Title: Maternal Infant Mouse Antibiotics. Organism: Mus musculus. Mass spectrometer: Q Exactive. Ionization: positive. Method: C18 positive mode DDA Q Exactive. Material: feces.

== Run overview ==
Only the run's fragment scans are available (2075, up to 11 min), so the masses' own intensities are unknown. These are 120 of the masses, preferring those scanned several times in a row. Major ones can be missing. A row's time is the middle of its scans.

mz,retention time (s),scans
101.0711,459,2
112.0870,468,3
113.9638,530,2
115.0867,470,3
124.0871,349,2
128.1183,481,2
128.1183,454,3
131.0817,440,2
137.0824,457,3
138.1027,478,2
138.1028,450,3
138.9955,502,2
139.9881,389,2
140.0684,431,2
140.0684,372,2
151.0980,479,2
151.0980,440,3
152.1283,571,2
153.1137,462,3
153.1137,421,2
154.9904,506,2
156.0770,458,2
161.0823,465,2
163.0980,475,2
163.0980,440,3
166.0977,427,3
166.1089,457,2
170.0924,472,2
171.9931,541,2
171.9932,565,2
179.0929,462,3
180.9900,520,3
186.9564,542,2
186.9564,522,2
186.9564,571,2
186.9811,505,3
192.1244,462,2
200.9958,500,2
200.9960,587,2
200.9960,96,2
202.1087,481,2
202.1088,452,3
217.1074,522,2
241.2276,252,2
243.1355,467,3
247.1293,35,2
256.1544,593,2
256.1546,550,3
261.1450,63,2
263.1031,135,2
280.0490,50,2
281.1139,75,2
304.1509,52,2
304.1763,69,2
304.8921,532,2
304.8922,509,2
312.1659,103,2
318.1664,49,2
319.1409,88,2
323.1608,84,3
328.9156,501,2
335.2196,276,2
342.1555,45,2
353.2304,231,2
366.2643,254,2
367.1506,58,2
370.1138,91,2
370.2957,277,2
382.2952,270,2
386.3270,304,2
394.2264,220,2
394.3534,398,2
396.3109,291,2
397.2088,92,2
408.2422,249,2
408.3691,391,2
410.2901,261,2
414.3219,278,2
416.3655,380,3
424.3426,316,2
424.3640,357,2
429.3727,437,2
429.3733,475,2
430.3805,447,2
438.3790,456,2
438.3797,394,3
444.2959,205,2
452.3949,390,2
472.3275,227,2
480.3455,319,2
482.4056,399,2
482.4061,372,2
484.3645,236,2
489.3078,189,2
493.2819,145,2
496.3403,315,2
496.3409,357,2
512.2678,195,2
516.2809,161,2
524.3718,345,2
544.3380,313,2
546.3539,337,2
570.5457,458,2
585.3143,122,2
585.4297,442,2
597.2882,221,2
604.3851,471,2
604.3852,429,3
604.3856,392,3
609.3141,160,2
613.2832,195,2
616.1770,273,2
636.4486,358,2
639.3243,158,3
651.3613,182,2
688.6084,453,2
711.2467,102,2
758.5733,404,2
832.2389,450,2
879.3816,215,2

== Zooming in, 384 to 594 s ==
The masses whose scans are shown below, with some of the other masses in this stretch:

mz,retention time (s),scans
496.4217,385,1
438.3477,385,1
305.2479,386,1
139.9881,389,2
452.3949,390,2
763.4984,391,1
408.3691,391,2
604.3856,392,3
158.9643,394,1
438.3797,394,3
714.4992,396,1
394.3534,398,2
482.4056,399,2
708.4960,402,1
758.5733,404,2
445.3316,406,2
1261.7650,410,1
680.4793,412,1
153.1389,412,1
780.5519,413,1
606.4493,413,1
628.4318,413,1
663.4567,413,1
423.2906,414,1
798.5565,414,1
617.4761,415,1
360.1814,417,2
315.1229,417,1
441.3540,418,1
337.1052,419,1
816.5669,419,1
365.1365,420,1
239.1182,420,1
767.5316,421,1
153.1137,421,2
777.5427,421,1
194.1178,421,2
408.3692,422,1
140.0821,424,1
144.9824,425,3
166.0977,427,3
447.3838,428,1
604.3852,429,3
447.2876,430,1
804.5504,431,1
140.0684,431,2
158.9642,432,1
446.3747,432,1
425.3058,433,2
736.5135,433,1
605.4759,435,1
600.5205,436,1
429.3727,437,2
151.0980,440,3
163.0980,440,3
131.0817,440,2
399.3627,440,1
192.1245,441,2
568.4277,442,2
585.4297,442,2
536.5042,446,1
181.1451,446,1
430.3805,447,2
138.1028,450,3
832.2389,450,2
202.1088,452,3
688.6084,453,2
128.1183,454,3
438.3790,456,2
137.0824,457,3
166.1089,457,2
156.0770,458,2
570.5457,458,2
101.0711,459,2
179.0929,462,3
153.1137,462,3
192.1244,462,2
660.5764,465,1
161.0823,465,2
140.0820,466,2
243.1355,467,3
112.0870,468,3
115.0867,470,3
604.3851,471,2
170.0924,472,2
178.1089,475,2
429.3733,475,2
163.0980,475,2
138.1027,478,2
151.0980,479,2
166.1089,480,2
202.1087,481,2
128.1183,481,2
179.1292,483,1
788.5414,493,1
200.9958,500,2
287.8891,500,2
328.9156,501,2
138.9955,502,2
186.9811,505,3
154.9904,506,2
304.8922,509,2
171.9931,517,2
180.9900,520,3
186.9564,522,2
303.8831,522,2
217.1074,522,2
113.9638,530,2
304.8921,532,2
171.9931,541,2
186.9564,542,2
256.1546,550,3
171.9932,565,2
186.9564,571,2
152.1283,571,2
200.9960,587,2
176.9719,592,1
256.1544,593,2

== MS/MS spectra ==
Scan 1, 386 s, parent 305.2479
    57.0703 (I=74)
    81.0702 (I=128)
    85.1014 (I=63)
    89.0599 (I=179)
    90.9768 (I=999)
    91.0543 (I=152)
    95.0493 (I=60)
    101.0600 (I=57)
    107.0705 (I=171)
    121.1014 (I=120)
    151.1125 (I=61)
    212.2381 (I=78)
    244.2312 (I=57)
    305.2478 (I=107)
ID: Best ion formula, uncertain: C20H33O2+. Some main peaks are unassigned, so the spectrum may be mixed.

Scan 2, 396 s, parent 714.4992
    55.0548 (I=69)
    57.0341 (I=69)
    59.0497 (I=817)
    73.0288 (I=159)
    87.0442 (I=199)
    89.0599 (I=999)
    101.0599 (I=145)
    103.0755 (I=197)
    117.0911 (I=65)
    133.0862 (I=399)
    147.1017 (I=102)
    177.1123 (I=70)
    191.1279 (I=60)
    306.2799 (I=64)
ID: C35H72NO13+; most likely C35H68O13 as [M+NH4]+. No structure assigned.
Peak formulas, by exact mass:
55.0548 C4H7+
57.0341 C3H5O+
59.0497 C3H7O+
73.0288 C3H5O2+
87.0442 C4H7O2+
89.0599 C4H9O2+
101.0599 C5H9O2+
103.0755 C5H11O2+
117.0911 C6H13O2+
133.0862 C6H13O3+
147.1017 C7H15O3+
177.1123 C8H17O4+
191.1279 C9H19O4+
306.2799 C20H36NO+

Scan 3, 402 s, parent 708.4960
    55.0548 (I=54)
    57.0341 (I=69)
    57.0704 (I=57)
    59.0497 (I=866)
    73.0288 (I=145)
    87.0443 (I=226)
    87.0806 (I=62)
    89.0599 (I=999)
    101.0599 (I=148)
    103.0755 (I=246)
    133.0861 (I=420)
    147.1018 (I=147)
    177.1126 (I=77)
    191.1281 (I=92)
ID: Best ion formula, uncertain: C38H72NNaO7P+. This ion alone may not settle the call.
Peak formulas, by exact mass:
55.0548 C4H7+
57.0341 C3H5O+
57.0704 C4H9+
59.0497 C3H7O+
73.0288 C3H5O2+
87.0443 C4H7O2+
87.0806 C5H11O+
101.0599 C5H9O2+
103.0755 C5H11O2+
147.1018 C7H15O3+
191.1281 C9H19O4+

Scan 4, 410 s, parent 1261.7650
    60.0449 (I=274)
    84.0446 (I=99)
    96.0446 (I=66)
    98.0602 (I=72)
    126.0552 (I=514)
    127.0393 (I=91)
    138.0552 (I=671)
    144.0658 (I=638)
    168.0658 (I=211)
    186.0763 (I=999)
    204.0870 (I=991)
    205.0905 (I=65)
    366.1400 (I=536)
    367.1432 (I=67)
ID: Small ions: 168.0658 C8H10NO3+, 144.0658 C6H10NO3+, 138.0552 C7H8NO2+, 127.0393 C6H7O3+, 126.0552 C6H8NO2+, 98.0602 C5H8NO+, 96.0446 C5H6NO+, 84.0446 C4H6NO+, 60.0449 C2H6NO+.

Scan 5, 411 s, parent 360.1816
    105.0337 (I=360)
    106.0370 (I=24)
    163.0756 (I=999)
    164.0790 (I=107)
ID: Tentatively Di(propylene glycol) dibenzoate, CC(COCC(C)OC(=O)c1ccccc1)OC(=O)c1ccccc1 (C20H22O5, [M+NH4]+). Likely class: Benzene and substituted derivatives.
Peak formulas, by exact mass:
105.0337 C7H5O+
163.0756 C10H11O2+ (C10H15NO3 lost)
Candidates for C20H22O5 [M+NH4]+, with the chance of each:
0.63 Di(propylene glycol) dibenzoate, CC(COCC(C)OC(=O)c1ccccc1)OC(=O)c1ccccc1
0.14 2-(2-benzoyloxypropoxy)propyl benzoate, CC(COC(=O)c1ccccc1)OCC(C)OC(=O)c1ccccc1
0.06 2-(1-benzoyloxypropan-2-yloxy)propyl benzoate, CC(COC(=O)c1ccccc1)OC(C)COC(=O)c1ccccc1
0.04 3-(3-benzoyloxypropoxy)propyl benzoate, O=C(OCCCOCCCOC(=O)c1ccccc1)c1ccccc1
0.13 none of these

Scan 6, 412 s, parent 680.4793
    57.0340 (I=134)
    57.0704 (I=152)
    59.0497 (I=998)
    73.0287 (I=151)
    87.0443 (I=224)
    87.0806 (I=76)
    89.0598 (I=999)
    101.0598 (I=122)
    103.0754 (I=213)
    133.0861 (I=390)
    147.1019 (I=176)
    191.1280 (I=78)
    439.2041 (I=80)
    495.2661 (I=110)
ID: Best ion formula, uncertain: C42H67NO4P+. This scan alone may not settle the call.

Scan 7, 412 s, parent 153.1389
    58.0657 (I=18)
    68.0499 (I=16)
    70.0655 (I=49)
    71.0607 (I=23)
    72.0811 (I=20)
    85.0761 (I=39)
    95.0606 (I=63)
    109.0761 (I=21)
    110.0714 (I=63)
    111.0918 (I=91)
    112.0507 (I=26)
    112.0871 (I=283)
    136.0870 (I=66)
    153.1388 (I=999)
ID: Composition C9H17N2+; not identified further.

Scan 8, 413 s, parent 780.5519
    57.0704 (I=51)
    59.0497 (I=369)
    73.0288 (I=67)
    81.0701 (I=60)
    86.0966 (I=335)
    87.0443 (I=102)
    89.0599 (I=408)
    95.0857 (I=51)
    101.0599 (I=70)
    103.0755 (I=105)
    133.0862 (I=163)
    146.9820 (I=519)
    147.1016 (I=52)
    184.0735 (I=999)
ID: Composition C42H80NNaO8P+; not identified further. This scan alone may not settle the call.
Peak formulas, by exact mass:
57.0704 C4H9+
59.0497 C3H7O+
73.0288 C3H5O2+
81.0701 C6H9+
86.0966 C5H12N+
87.0443 C4H7O2+
95.0857 C7H11+
101.0599 C5H9O2+
103.0755 C5H11O2+
146.9820 C2H5NaO4P+
147.1016 C7H15O3+

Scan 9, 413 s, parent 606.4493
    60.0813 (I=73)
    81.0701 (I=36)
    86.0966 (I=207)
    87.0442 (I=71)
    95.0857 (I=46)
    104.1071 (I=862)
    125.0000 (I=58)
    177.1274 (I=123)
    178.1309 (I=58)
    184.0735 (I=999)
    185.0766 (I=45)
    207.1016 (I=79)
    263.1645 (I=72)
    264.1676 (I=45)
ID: Fragments are those of a lysophosphatidylcholine. Mass fits LPC 24:1, C32H64NO7P, as [M+H]+.
Peak formulas, by exact mass:
60.0813 C3H10N+
86.0966 C5H12N+
87.0442 C4H7O2+
95.0857 C7H11+
104.1071 C5H14NO+
125.0000 C2H6O4P+
177.1274 C12H17O+
184.0735 C5H15NO4P+
207.1016 C12H15O3+
263.1645 C16H23O3+

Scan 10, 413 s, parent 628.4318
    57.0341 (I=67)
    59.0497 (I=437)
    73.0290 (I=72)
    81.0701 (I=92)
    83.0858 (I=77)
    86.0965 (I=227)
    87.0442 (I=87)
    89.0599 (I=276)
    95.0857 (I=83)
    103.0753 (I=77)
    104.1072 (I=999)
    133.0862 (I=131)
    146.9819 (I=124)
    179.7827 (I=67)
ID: Appears at about the same time as scan 9, and the two masses fit one molecule, C32H64NO7P, as [M+H]+ there and [M+Na]+ here. The ion is then C32H64NNaO7P+.
Peak formulas, by exact mass:
57.0341 C3H5O+
59.0497 C3H7O+
73.0290 C3H5O2+
81.0701 C6H9+
83.0858 C6H11+
86.0965 C5H12N+
87.0442 C4H7O2+
95.0857 C7H11+
103.0753 C5H11O2+
104.1072 C5H14NO+
146.9819 C2H5NaO4P+

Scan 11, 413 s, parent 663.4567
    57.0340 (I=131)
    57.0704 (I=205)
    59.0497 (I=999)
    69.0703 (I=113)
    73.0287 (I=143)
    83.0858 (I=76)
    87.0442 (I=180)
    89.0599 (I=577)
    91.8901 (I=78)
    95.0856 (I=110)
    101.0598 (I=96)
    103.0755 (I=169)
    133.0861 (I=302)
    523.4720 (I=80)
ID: [M+H]+ of C42H63O4P, probably Tris(2,4-di-tert-butylphenyl)phosphate, CC(C)(C)c1ccc(OP(=O)(Oc2ccc(C(C)(C)C)cc2C(C)(C)C)Oc2ccc(C(C)(C)C)cc2C(C)(C)C)c(C(C)(C)C)c1. Likely class: Organic phosphoric acids and derivatives. This scan alone may not settle the call.
Peak formulas, by exact mass:
57.0340 C3H5O+
57.0704 C4H9+
59.0497 C3H7O+
69.0703 C5H9+
83.0858 C6H11+
95.0856 C7H11+
Candidates for C42H63O4P [M+H]+, with the chance of each:
0.72 Tris(2,4-di-tert-butylphenyl)phosphate, CC(C)(C)c1ccc(OP(=O)(Oc2ccc(C(C)(C)C)cc2C(C)(C)C)Oc2ccc(C(C)(C)C)cc2C(C)(C)C)c(C(C)(C)C)c1
0.28 none of these

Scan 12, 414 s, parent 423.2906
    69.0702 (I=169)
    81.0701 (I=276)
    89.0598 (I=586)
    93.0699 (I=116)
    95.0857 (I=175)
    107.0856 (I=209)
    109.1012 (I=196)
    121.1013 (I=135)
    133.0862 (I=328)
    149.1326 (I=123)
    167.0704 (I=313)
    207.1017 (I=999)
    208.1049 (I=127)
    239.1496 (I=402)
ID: Small ions: 149.1326 C11H17+, 133.0862 C6H13O3+, 121.1013 C9H13+, 109.1012 C8H13+, 107.0856 C8H11+, 95.0857 C7H11+, 93.0699 C7H9+, 89.0598 C4H9O2+, 81.0701 C6H9+, 69.0702 C5H9+. Commonly read as 133.0862 (polyethylene glycol unit), 89.0598 (polyethylene glycol unit), though other structures fit.

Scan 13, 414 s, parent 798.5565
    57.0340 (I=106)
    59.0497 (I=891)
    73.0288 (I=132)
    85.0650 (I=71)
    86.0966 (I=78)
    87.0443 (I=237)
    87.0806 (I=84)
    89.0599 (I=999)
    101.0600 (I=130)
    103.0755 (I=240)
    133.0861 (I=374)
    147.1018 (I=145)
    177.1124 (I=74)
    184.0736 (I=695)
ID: Small ions: 147.1018 C7H15O3+, 133.0861 C6H13O3+, 103.0755 C5H11O2+, 101.0600 C5H9O2+, 89.0599 C4H9O2+, 87.0806 C5H11O+, 87.0443 C4H7O2+, 86.0966 C5H12N+, 85.0650 C5H9O+, 73.0288 C3H5O2+, 59.0497 C3H7O+, 57.0340 C3H5O+. Commonly read as 133.0861 (polyethylene glycol unit), 89.0599 (polyethylene glycol unit), though other structures fit.

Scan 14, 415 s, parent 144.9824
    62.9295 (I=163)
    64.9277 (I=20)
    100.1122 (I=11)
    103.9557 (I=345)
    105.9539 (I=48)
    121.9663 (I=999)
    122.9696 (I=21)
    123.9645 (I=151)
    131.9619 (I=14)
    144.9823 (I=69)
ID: Reads as inorganic or metal-containing ion.

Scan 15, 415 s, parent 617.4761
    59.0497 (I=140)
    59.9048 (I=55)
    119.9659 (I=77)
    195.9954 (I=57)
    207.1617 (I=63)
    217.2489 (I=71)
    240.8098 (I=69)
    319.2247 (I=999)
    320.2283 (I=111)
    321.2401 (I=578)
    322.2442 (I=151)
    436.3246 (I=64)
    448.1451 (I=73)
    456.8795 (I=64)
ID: C36H66NaO6+; most likely C36H66O6 as [M+Na]+. No structure assigned.
Peak formulas, by exact mass:
59.0497 C3H7O+
319.2247 C18H32NaO3+
321.2401 C18H34NaO3+

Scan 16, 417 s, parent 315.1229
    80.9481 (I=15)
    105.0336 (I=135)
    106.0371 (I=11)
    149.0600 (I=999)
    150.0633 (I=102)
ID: [M+H]+ of C18H18O5, probably Diethylene glycol dibenzoate, O=C(OCCOCCOC(=O)c1ccccc1)c1ccccc1.
Peak formulas, by exact mass:
105.0336 C7H5O+ benzoyl
149.0600 C9H9O2+ (C9H10O3 lost)
Candidates for C18H18O5 [M+H]+, with the chance of each:
0.84 Diethylene glycol dibenzoate, O=C(OCCOCCOC(=O)c1ccccc1)c1ccccc1
0.16 none of these

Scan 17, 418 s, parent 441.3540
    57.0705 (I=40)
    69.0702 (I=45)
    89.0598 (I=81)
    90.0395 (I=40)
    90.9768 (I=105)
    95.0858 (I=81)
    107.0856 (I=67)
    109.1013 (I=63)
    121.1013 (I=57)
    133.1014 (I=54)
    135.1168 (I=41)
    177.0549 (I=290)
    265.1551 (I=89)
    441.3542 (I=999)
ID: Best ion formula, uncertain: C24H50NaO5+. This ion alone may not settle the call.

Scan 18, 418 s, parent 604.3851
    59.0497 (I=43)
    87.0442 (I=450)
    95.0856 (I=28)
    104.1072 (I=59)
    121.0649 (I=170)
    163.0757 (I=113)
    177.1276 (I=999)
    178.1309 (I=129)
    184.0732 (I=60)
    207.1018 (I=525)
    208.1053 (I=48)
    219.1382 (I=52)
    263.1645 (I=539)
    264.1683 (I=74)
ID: [M+NH4]+ of C34H50O8, probably Cc1cc(CCC(=O)OCCOCCOCCOC(=O)CCc2cc(C)c(O)c(C(C)(C)C)c2)cc(C(C)(C)C)c1O. Likely class: Benzene and substituted derivatives.
Peak formulas, by exact mass:
59.0497 C3H7O+
87.0442 C4H7O2+
121.0649 C8H9O+
163.0757 C10H11O2+
177.1276 C12H17O+
207.1018 C12H15O3+
219.1382 C14H19O2+
263.1645 C16H23O3+
Candidates for C34H50O8 [M+NH4]+, with the chance of each:
0.85 Cc1cc(CCC(=O)OCCOCCOCCOC(=O)CCc2cc(C)c(O)c(C(C)(C)C)c2)cc(C(C)(C)C)c1O
0.15 none of these

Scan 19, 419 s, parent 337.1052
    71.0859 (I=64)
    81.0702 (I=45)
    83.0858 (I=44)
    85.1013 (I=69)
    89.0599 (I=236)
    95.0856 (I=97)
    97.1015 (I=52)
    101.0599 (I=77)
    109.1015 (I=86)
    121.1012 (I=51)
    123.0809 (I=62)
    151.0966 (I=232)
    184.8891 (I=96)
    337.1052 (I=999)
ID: [M+Na]+ of C18H18O5, probably Diethylene glycol dibenzoate, O=C(OCCOCCOC(=O)c1ccccc1)c1ccccc1. This ion alone may not settle the call.
Peak formulas, by exact mass:
71.0859 C5H11+
81.0702 C6H9+
83.0858 C6H11+
85.1013 C6H13+
95.0856 C7H11+
97.1015 C7H13+
101.0599 C5H9O2+
109.1015 C8H13+
121.1012 C9H13+
123.0809 C8H11O+
337.1052 C18H18NaO5+ precursor

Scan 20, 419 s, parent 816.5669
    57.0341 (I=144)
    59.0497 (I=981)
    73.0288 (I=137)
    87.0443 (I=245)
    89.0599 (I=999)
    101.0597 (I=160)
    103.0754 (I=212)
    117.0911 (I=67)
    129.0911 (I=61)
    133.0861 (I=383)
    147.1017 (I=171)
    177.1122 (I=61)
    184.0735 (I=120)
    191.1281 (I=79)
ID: Small ions: 147.1017 C7H15O3+, 133.0861 C6H13O3+, 129.0911 C7H13O2+, 117.0911 C6H13O2+, 103.0754 C5H11O2+, 101.0597 C5H9O2+, 89.0599 C4H9O2+, 87.0443 C4H7O2+, 73.0288 C3H5O2+, 59.0497 C3H7O+, 57.0341 C3H5O+. Commonly read as 133.0861 (polyethylene glycol unit), 89.0599 (polyethylene glycol unit), though other structures fit.

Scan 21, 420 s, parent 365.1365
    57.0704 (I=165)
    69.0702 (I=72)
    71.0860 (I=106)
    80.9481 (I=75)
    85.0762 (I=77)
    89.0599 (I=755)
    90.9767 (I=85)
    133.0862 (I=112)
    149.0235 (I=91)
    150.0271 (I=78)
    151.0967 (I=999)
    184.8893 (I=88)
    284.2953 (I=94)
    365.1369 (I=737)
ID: Likely Di(propylene glycol) dibenzoate, CC(COCC(C)OC(=O)c1ccccc1)OC(=O)c1ccccc1 or a close isomer (C20H22O5, [M+Na]+). Likely class: Benzene and substituted derivatives. This ion alone may not settle the call.
Peak formulas, by exact mass:
57.0704 C4H9+
69.0702 C5H9+
71.0860 C5H11+
149.0235 C8H5O3+
151.0967 C6H15O4+
365.1369 C20H22NaO5+ precursor

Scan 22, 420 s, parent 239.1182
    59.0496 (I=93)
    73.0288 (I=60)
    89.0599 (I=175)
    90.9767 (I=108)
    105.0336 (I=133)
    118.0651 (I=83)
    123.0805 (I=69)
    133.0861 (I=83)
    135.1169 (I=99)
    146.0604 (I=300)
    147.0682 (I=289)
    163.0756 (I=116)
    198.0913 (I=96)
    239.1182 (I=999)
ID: Best ion formula, uncertain: C15H15N2O+. This scan alone may not settle the call.
Peak formulas, by exact mass:
59.0496 C3H7O+ (C12H8N2 lost)
105.0336 C7H5O+ (C8H10N2 lost)
118.0651 C8H8N+ (C7H7NO lost)
123.0805 C8H11O+ (C7H4N2 lost)
146.0604 C9H8NO+ (C6H7N lost)
147.0682 C9H9NO+•
198.0913 C13H12NO+ (C2H3N lost)
239.1182 C15H15N2O+ precursor

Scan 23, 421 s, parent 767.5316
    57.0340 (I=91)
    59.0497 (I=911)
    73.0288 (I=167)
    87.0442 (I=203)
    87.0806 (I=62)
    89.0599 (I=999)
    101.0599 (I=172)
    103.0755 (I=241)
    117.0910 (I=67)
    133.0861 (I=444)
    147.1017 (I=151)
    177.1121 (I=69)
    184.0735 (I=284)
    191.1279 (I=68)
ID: Small ions: 147.1017 C7H15O3+, 133.0861 C6H13O3+, 117.0910 C6H13O2+, 103.0755 C5H11O2+, 101.0599 C5H9O2+, 89.0599 C4H9O2+, 87.0806 C5H11O+, 87.0442 C4H7O2+, 73.0288 C3H5O2+, 59.0497 C3H7O+, 57.0340 C3H5O+. Commonly read as 133.0861 (polyethylene glycol unit), 89.0599 (polyethylene glycol unit), though other structures fit.

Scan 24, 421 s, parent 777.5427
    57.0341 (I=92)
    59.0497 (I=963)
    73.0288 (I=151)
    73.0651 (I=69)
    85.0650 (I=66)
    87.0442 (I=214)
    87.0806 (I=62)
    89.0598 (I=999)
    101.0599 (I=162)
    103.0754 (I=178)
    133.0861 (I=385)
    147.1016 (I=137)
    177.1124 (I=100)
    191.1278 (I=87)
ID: Best ion formula, uncertain: C43H79NaO8P+. This ion alone may not settle the call.
Peak formulas, by exact mass:
57.0341 C3H5O+
59.0497 C3H7O+
73.0288 C3H5O2+
73.0651 C4H9O+
85.0650 C5H9O+
87.0442 C4H7O2+
87.0806 C5H11O+
101.0599 C5H9O2+
103.0754 C5H11O2+
147.1016 C7H15O3+
191.1278 C9H19O4+

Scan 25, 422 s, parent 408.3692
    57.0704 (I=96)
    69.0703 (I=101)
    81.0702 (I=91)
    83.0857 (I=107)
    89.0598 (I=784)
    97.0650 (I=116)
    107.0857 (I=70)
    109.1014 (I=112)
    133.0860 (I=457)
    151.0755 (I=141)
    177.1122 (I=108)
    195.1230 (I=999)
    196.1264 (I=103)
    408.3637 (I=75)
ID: [M+NH4]+ of C22H46O5; a weak lead is 2-[2-[2-(2-tetradecoxyethoxy)ethoxy]ethoxy]ethanol, CCCCCCCCCCCCCCOCCOCCOCCOCCO or something close to it. Likely class: Organooxygen compounds.
Peak formulas, by exact mass:
57.0704 C4H9+
69.0703 C5H9+
81.0702 C6H9+
83.0857 C6H11+
97.0650 C6H9O+
107.0857 C8H11+
109.1014 C8H13+
195.1230 C8H19O5+

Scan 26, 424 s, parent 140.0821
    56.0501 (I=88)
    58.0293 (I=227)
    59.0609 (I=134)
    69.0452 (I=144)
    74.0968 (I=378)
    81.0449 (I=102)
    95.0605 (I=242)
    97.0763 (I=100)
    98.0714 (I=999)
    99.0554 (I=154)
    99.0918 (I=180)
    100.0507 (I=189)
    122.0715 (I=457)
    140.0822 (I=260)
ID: C6H10N3O+; most likely C6H9N3O as [M+H]+. No structure assigned.
Peak formulas, by exact mass:
56.0501 C3H6N+ (C3H4N2O lost)
58.0293 C2H4NO+ (C4H6N2 lost)
59.0609 C2H7N2+ (C4H3NO lost)
69.0452 C3H5N2+ (C3H5NO lost)
81.0449 C4H5N2+ (C2H5NO lost)
95.0605 C5H7N2+ (CH3NO lost)
97.0763 C5H9N2+ (HNCO lost)
98.0714 C4H8N3+ (C2H2O lost)
99.0554 C4H7N2O+ (C2H3N lost)
100.0507 C3H6N3O+ (C3H4 lost)
122.0715 C6H8N3+ (H2O lost)
140.0822 C6H10N3O+ precursor

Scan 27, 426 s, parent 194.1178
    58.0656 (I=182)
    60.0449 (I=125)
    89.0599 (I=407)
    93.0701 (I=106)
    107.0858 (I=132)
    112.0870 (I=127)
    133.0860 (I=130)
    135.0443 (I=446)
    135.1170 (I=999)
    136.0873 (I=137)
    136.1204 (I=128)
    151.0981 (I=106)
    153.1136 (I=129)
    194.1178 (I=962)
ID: Best ion formula, uncertain: C11H16NO2+. This scan alone may not settle the call.
Peak formulas, by exact mass:
58.0656 C3H8N+ (C8H8O2 lost)
60.0449 C2H6NO+ (C9H10O lost)
93.0701 C7H9+ (C4H7NO2 lost)
107.0858 C8H11+ (C3H5NO2 lost)
135.0443 C8H7O2+ (C3H9N lost)
135.1170 C10H15+ (CHNO2 lost)
194.1178 C11H16NO2+ precursor
Candidates, with the chance of each:
0.24 (3-carboxyphenyl)methyl-trimethylazanium, C[N+](C)(C)Cc1cccc(C(=O)O)c1 as [M]+
0.13 (4-carboxyphenyl)methyl-trimethylazanium, C[N+](C)(C)Cc1ccc(C(=O)O)cc1 as [M]+
0.05 1,3-Benzodioxolylbutanamine, CCC(N)Cc1ccc2c(c1)OCO2 as [M+H]+
0.58 none of these

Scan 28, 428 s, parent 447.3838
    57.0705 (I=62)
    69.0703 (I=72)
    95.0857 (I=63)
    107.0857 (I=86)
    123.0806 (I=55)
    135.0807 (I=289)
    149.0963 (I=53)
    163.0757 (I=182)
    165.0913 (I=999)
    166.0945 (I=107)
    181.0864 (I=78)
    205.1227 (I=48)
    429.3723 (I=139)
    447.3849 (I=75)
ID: C29H51O3+; most likely C29H50O3 as [M+H]+. No structure assigned. Likely class: Prenol lipids.
Peak formulas, by exact mass:
57.0705 C4H9+
69.0703 C5H9+
95.0857 C7H11+
107.0857 C8H11+
123.0806 C8H11O+
135.0807 C9H11O+
149.0963 C10H13O+
163.0757 C10H11O2+
165.0913 C10H13O2+
181.0864 C10H13O3+
205.1227 C13H17O2+
429.3723 C29H49O2+ (H2O lost)
447.3849 C29H51O3+ precursor
Candidates for C29H50O3 [M+H]+, with the chance of each:
0.50 Tocopherylquinone, CC1=C(C)C(=O)C(CCC(C)(O)CCCC(C)CCCC(C)CCCC(C)C)=C(C)C1=O
0.06 CC1=C(C)C(=O)C2(CCC(C)CCCC(C)CCCC(C)CCCC(C)C)OC2(C)C1=O
0.06 CC1=C(C)C2=C(CCC(C)(CCCC(C)CCCC(C)CCCC(C)C)O2)C(C)(O)C1=O
0.05 Cc1c(O)c(C)c2c(c1CO)OC(C)(CCCC(C)CCCC(C)CCCC(C)C)CC2
0.04 CC1=C(C)C(C)(O)C(=O)C2=C1OC(C)(CCCC(C)CCCC(C)CCCC(C)C)CC2
0.29 none of these

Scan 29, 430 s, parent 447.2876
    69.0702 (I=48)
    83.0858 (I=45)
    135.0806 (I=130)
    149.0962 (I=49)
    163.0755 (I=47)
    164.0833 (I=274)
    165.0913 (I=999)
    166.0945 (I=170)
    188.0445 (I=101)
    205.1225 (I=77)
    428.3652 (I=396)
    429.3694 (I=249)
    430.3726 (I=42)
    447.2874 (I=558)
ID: C28H40NaO3+; most likely C28H40O3 as [M+Na]+. No structure assigned. This ion alone may not settle the call.
Peak formulas, by exact mass:
69.0702 C5H9+
83.0858 C6H11+
135.0806 C9H11O+
149.0962 C10H13O+
163.0755 C10H11O2+
164.0833 C10H12O2+•
165.0913 C10H13O2+
188.0445 C9H9NaO3+•
205.1225 C13H17O2+
447.2874 C28H40NaO3+ precursor

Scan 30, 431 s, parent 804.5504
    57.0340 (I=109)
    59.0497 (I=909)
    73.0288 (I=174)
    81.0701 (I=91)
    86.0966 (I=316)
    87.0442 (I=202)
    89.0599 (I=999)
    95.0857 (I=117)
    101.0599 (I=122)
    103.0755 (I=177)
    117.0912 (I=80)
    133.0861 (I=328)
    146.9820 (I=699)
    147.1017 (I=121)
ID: Best ion formula, uncertain: C44H80NNaO8P+.
Peak formulas, by exact mass:
57.0340 C3H5O+
59.0497 C3H7O+
73.0288 C3H5O2+
81.0701 C6H9+
86.0966 C5H12N+
87.0442 C4H7O2+
95.0857 C7H11+
101.0599 C5H9O2+
103.0755 C5H11O2+
117.0912 C6H13O2+
146.9820 C2H5NaO4P+
147.1017 C7H15O3+

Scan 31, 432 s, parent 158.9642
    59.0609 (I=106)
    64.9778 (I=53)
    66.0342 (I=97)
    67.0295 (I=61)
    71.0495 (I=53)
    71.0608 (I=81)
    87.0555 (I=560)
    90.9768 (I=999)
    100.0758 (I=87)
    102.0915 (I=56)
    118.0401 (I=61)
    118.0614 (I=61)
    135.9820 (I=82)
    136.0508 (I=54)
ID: No annotation.

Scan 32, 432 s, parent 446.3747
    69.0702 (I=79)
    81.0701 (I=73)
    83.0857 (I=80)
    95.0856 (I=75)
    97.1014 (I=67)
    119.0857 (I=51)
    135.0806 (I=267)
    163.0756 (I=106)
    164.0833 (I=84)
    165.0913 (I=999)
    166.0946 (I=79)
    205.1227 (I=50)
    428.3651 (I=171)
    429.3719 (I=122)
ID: Best formula C27H47N3O2 as [M+H]+; not identified further.
Peak formulas, by exact mass:
69.0702 C5H9+
81.0701 C6H9+
83.0857 C6H11+
95.0856 C7H11+
97.1014 C7H13+
119.0857 C9H11+
135.0806 C9H11O+
163.0756 C10H11O2+
165.0913 C10H13O2+
205.1227 C13H17O2+
428.3651 C27H46N3O+ (H2O lost)
429.3719 C27H47N3O+•

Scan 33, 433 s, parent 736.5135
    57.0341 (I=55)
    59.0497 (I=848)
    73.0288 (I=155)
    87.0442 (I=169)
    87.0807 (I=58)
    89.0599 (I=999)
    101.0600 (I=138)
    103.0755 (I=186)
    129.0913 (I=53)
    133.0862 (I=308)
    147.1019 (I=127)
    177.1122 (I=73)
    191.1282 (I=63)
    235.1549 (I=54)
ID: Formula candidates: C38H75NO10P+ 0.79. Top candidate: [M+H]+ of C38H74NO10P. Under C38H75NO10P+: fragment formulas: 235.1549 C11H23O5+, 191.1282 C9H19O4+, 147.1019 C7H15O3+, 129.0913 C7H13O2+, 103.0755 C5H11O2+, 101.0600 C5H9O2+, 87.0807 C5H11O+, 87.0442 C4H7O2+, 73.0288 C3H5O2+, 59.0497 C3H7O+, 57.0341 C3H5O+.

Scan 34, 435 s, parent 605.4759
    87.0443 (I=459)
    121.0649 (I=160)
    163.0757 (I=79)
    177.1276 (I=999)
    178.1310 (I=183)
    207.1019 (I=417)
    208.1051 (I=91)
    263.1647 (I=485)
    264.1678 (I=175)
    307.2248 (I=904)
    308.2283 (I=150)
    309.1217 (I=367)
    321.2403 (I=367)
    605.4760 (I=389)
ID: Small ions: 121.0649 C8H9O+, 87.0443 C4H7O2+.

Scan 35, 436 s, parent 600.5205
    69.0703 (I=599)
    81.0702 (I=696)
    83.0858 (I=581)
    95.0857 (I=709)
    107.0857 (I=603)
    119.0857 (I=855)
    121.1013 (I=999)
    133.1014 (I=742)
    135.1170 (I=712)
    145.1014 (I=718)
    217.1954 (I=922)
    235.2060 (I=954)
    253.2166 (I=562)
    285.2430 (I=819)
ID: C35H70NO6+; most likely C35H66O6 as [M+NH4]+. No structure assigned. This scan alone may not settle the call.
Peak formulas, by exact mass:
69.0703 C5H9+
81.0702 C6H9+
83.0858 C6H11+
95.0857 C7H11+
107.0857 C8H11+
119.0857 C9H11+
121.1013 C9H13+
133.1014 C10H13+
135.1170 C10H15+
145.1014 C11H13+
217.1954 C16H25+
235.2060 C16H27O+
253.2166 C16H29O2+
285.2430 C17H33O3+

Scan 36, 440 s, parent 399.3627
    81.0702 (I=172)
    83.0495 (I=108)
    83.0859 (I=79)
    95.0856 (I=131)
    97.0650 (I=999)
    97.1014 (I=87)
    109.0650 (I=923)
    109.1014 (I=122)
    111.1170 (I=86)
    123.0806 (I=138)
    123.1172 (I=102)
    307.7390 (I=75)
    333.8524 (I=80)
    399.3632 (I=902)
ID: C28H47O+; most likely C28H46O as [M+H]+. No structure assigned. Likely class: Steroids and steroid derivatives.
Peak formulas, by exact mass:
81.0702 C6H9+
83.0495 C5H7O+
83.0859 C6H11+
95.0856 C7H11+
97.0650 C6H9O+
97.1014 C7H13+
109.0650 C7H9O+
109.1014 C8H13+
111.1170 C8H15+
123.0806 C8H11O+
123.1172 C9H15+
399.3632 C28H47O+ precursor

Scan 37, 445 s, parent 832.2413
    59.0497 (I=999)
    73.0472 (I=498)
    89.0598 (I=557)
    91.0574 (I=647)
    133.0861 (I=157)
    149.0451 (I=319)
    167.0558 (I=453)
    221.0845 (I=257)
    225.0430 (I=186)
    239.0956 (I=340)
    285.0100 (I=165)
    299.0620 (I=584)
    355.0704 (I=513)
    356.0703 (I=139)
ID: Reads as siloxane background ion. This scan alone may not settle the call.

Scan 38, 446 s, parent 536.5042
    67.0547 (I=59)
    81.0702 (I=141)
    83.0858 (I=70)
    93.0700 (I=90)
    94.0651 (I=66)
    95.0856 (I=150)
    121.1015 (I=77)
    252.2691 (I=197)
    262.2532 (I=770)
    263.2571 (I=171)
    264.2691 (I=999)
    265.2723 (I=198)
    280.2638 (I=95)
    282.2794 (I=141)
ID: Fragments are those of a ceramide. Mass fits Cer 34:2;O2, C34H65NO3, as [M+H]+.
Peak formulas, by exact mass:
67.0547 C5H7+
81.0702 C6H9+
83.0858 C6H11+
93.0700 C7H9+
94.0651 C6H8N+
95.0856 C7H11+
121.1015 C9H13+
252.2691 C17H34N+
262.2532 C18H32N+
264.2691 C18H34N+
280.2638 C18H34NO+
282.2794 C18H36NO+

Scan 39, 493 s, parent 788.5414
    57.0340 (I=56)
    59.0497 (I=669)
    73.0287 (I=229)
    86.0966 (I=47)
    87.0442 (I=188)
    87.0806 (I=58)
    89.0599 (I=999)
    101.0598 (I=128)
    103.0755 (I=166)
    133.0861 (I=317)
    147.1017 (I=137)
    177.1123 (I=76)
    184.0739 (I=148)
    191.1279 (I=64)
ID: Small ions: 147.1017 C7H15O3+, 133.0861 C6H13O3+, 103.0755 C5H11O2+, 101.0598 C5H9O2+, 89.0599 C4H9O2+, 87.0806 C5H11O+, 87.0442 C4H7O2+, 73.0287 C3H5O2+, 59.0497 C3H7O+, 57.0340 C3H5O+. Commonly read as 133.0861 (polyethylene glycol unit), 89.0599 (polyethylene glycol unit), though other structures fit.

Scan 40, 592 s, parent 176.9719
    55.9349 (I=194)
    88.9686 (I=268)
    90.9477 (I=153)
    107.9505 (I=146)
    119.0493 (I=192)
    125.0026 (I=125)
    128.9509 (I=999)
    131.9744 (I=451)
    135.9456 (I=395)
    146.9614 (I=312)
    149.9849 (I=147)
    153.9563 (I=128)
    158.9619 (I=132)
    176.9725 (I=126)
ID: Reads as inorganic or metal-containing ion.

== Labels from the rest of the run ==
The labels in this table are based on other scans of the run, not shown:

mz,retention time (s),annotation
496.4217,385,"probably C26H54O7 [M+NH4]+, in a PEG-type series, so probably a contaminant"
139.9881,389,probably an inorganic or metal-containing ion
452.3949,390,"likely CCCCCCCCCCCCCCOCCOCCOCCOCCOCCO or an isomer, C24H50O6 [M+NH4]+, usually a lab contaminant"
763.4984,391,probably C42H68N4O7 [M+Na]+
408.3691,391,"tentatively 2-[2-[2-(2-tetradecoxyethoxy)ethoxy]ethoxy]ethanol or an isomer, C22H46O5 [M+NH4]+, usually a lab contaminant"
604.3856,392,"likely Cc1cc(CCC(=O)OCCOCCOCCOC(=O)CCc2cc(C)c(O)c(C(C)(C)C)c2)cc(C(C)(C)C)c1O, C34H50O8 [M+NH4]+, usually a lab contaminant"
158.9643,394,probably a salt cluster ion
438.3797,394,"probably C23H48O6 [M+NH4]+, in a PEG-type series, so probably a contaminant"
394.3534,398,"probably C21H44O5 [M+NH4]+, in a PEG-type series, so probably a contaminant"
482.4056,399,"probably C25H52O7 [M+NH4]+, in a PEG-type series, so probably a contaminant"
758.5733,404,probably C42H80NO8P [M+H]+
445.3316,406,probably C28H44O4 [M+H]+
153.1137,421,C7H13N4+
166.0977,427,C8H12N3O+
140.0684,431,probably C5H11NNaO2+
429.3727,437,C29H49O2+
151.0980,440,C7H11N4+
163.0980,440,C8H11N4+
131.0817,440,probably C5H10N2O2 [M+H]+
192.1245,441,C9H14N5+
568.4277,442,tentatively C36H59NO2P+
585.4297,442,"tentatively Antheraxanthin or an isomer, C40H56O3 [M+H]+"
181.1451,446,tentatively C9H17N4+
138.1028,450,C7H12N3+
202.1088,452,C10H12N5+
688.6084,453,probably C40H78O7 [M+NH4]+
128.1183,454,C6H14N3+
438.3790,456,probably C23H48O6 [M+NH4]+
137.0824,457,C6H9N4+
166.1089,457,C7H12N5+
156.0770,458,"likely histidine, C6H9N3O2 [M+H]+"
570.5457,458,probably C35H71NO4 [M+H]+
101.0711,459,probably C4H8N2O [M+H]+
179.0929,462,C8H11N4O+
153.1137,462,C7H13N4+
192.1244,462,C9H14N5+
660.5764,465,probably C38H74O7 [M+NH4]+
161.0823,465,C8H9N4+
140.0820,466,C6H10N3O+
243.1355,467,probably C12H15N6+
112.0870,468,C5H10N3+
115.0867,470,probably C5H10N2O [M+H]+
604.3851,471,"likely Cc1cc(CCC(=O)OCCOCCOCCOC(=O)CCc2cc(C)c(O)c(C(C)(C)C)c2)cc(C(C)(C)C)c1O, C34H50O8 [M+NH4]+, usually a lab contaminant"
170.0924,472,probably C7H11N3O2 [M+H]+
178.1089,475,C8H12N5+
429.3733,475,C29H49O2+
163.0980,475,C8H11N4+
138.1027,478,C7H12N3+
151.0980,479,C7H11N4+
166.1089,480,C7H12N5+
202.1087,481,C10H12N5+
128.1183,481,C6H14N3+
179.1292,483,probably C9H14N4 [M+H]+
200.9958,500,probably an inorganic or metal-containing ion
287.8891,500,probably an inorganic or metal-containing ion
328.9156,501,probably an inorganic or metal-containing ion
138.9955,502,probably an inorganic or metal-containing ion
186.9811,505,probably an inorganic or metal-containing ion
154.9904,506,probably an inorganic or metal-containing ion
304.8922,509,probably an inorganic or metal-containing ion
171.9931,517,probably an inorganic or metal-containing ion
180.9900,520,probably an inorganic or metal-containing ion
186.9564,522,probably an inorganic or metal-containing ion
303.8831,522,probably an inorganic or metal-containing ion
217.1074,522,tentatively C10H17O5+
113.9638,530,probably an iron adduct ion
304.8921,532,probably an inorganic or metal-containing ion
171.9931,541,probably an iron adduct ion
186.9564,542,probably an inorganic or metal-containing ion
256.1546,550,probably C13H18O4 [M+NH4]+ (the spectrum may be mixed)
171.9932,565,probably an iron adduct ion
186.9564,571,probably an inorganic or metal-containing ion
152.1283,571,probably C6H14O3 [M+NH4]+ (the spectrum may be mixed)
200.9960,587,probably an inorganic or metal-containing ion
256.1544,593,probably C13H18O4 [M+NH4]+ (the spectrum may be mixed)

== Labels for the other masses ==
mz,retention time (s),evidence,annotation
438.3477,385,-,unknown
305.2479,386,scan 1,tentatively C20H33O2+ (the spectrum may be mixed)
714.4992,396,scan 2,probably C35H68O13 [M+NH4]+
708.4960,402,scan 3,tentatively C38H72NNaO7P+
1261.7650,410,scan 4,unknown
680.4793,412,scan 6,tentatively C42H67NO4P+
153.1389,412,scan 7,probably C9H17N2+
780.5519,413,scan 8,probably C42H80NNaO8P+
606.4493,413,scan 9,"LPC 24:1, C32H64NO7P [M+H]+"
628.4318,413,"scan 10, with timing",probably [M+Na]+ of the molecule that gives 606.4493 (LPC 24:1)
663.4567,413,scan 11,"likely Tris(2,4-di-tert-butylphenyl)phosphate, C42H63O4P [M+H]+, usually a lab contaminant"
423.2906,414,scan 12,unknown
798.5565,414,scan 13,unknown
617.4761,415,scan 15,probably C36H66O6 [M+Na]+
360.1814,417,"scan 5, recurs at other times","tentatively Di(propylene glycol) dibenzoate, C20H22O5 [M+NH4]+, usually a lab contaminant (perhaps background, or a peak's tail)"
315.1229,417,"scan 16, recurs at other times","likely Diethylene glycol dibenzoate, C18H18O5 [M+H]+, usually a lab contaminant (perhaps background, or a peak's tail)"
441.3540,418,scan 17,tentatively C24H50NaO5+
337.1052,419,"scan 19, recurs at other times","likely Diethylene glycol dibenzoate, C18H18O5 [M+Na]+, usually a lab contaminant (perhaps background, or a peak's tail)"
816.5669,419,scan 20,unknown
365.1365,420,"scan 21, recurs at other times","likely Di(propylene glycol) dibenzoate or an isomer, C20H22O5 [M+Na]+, usually a lab contaminant (perhaps background, or a peak's tail)"
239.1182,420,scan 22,tentatively C15H15N2O+
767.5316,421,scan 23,unknown
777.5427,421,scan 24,tentatively C43H79NaO8P+
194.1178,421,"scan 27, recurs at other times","tentatively C11H16NO2+ (perhaps background, or a peak's tail)"
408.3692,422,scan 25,"tentatively 2-[2-[2-(2-tetradecoxyethoxy)ethoxy]ethoxy]ethanol or an isomer, C22H46O5 [M+NH4]+, usually a lab contaminant"
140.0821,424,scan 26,probably C6H9N3O [M+H]+
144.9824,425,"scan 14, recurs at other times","probably an inorganic or metal-containing ion (perhaps background, or a peak's tail)"
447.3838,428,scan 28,probably C29H50O3 [M+H]+
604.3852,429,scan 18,"likely Cc1cc(CCC(=O)OCCOCCOCCOC(=O)CCc2cc(C)c(O)c(C(C)(C)C)c2)cc(C(C)(C)C)c1O, C34H50O8 [M+NH4]+, usually a lab contaminant"
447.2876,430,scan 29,probably C28H40O3 [M+Na]+
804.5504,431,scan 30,tentatively C44H80NNaO8P+
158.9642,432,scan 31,unknown
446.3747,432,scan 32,probably C27H47N3O2 [M+H]+
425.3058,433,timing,probably [M+H]+ of the molecule that gives 447.2876 (C28H40O3)
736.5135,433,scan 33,unknown
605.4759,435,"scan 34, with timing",probably [M+Na]+ of the molecule that gives 600.5205 (C35H66O6)
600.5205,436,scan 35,probably C35H66O6 [M+NH4]+
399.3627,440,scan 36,probably C28H46O [M+H]+
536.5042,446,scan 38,"Cer 34:2;O2, C34H65NO3 [M+H]+"
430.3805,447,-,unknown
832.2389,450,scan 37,probably a siloxane background ion
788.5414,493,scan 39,unknown
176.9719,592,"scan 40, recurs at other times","probably an inorganic or metal-containing ion (perhaps background, or a peak's tail)"

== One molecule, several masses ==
- At 413 s, 2 masses probably come from one molecule, LPC 24:1 (C32H64NO7P): 606.4493 [M+H]+ and 628.4318 [M+Na]+.
- At 430 s, 2 masses probably come from one molecule, C28H40O3: 447.2876 [M+Na]+ and 425.3058 [M+H]+.
- At 436 s, 2 masses probably come from one molecule, C35H66O6: 600.5205 [M+NH4]+ and 605.4759 [M+Na]+.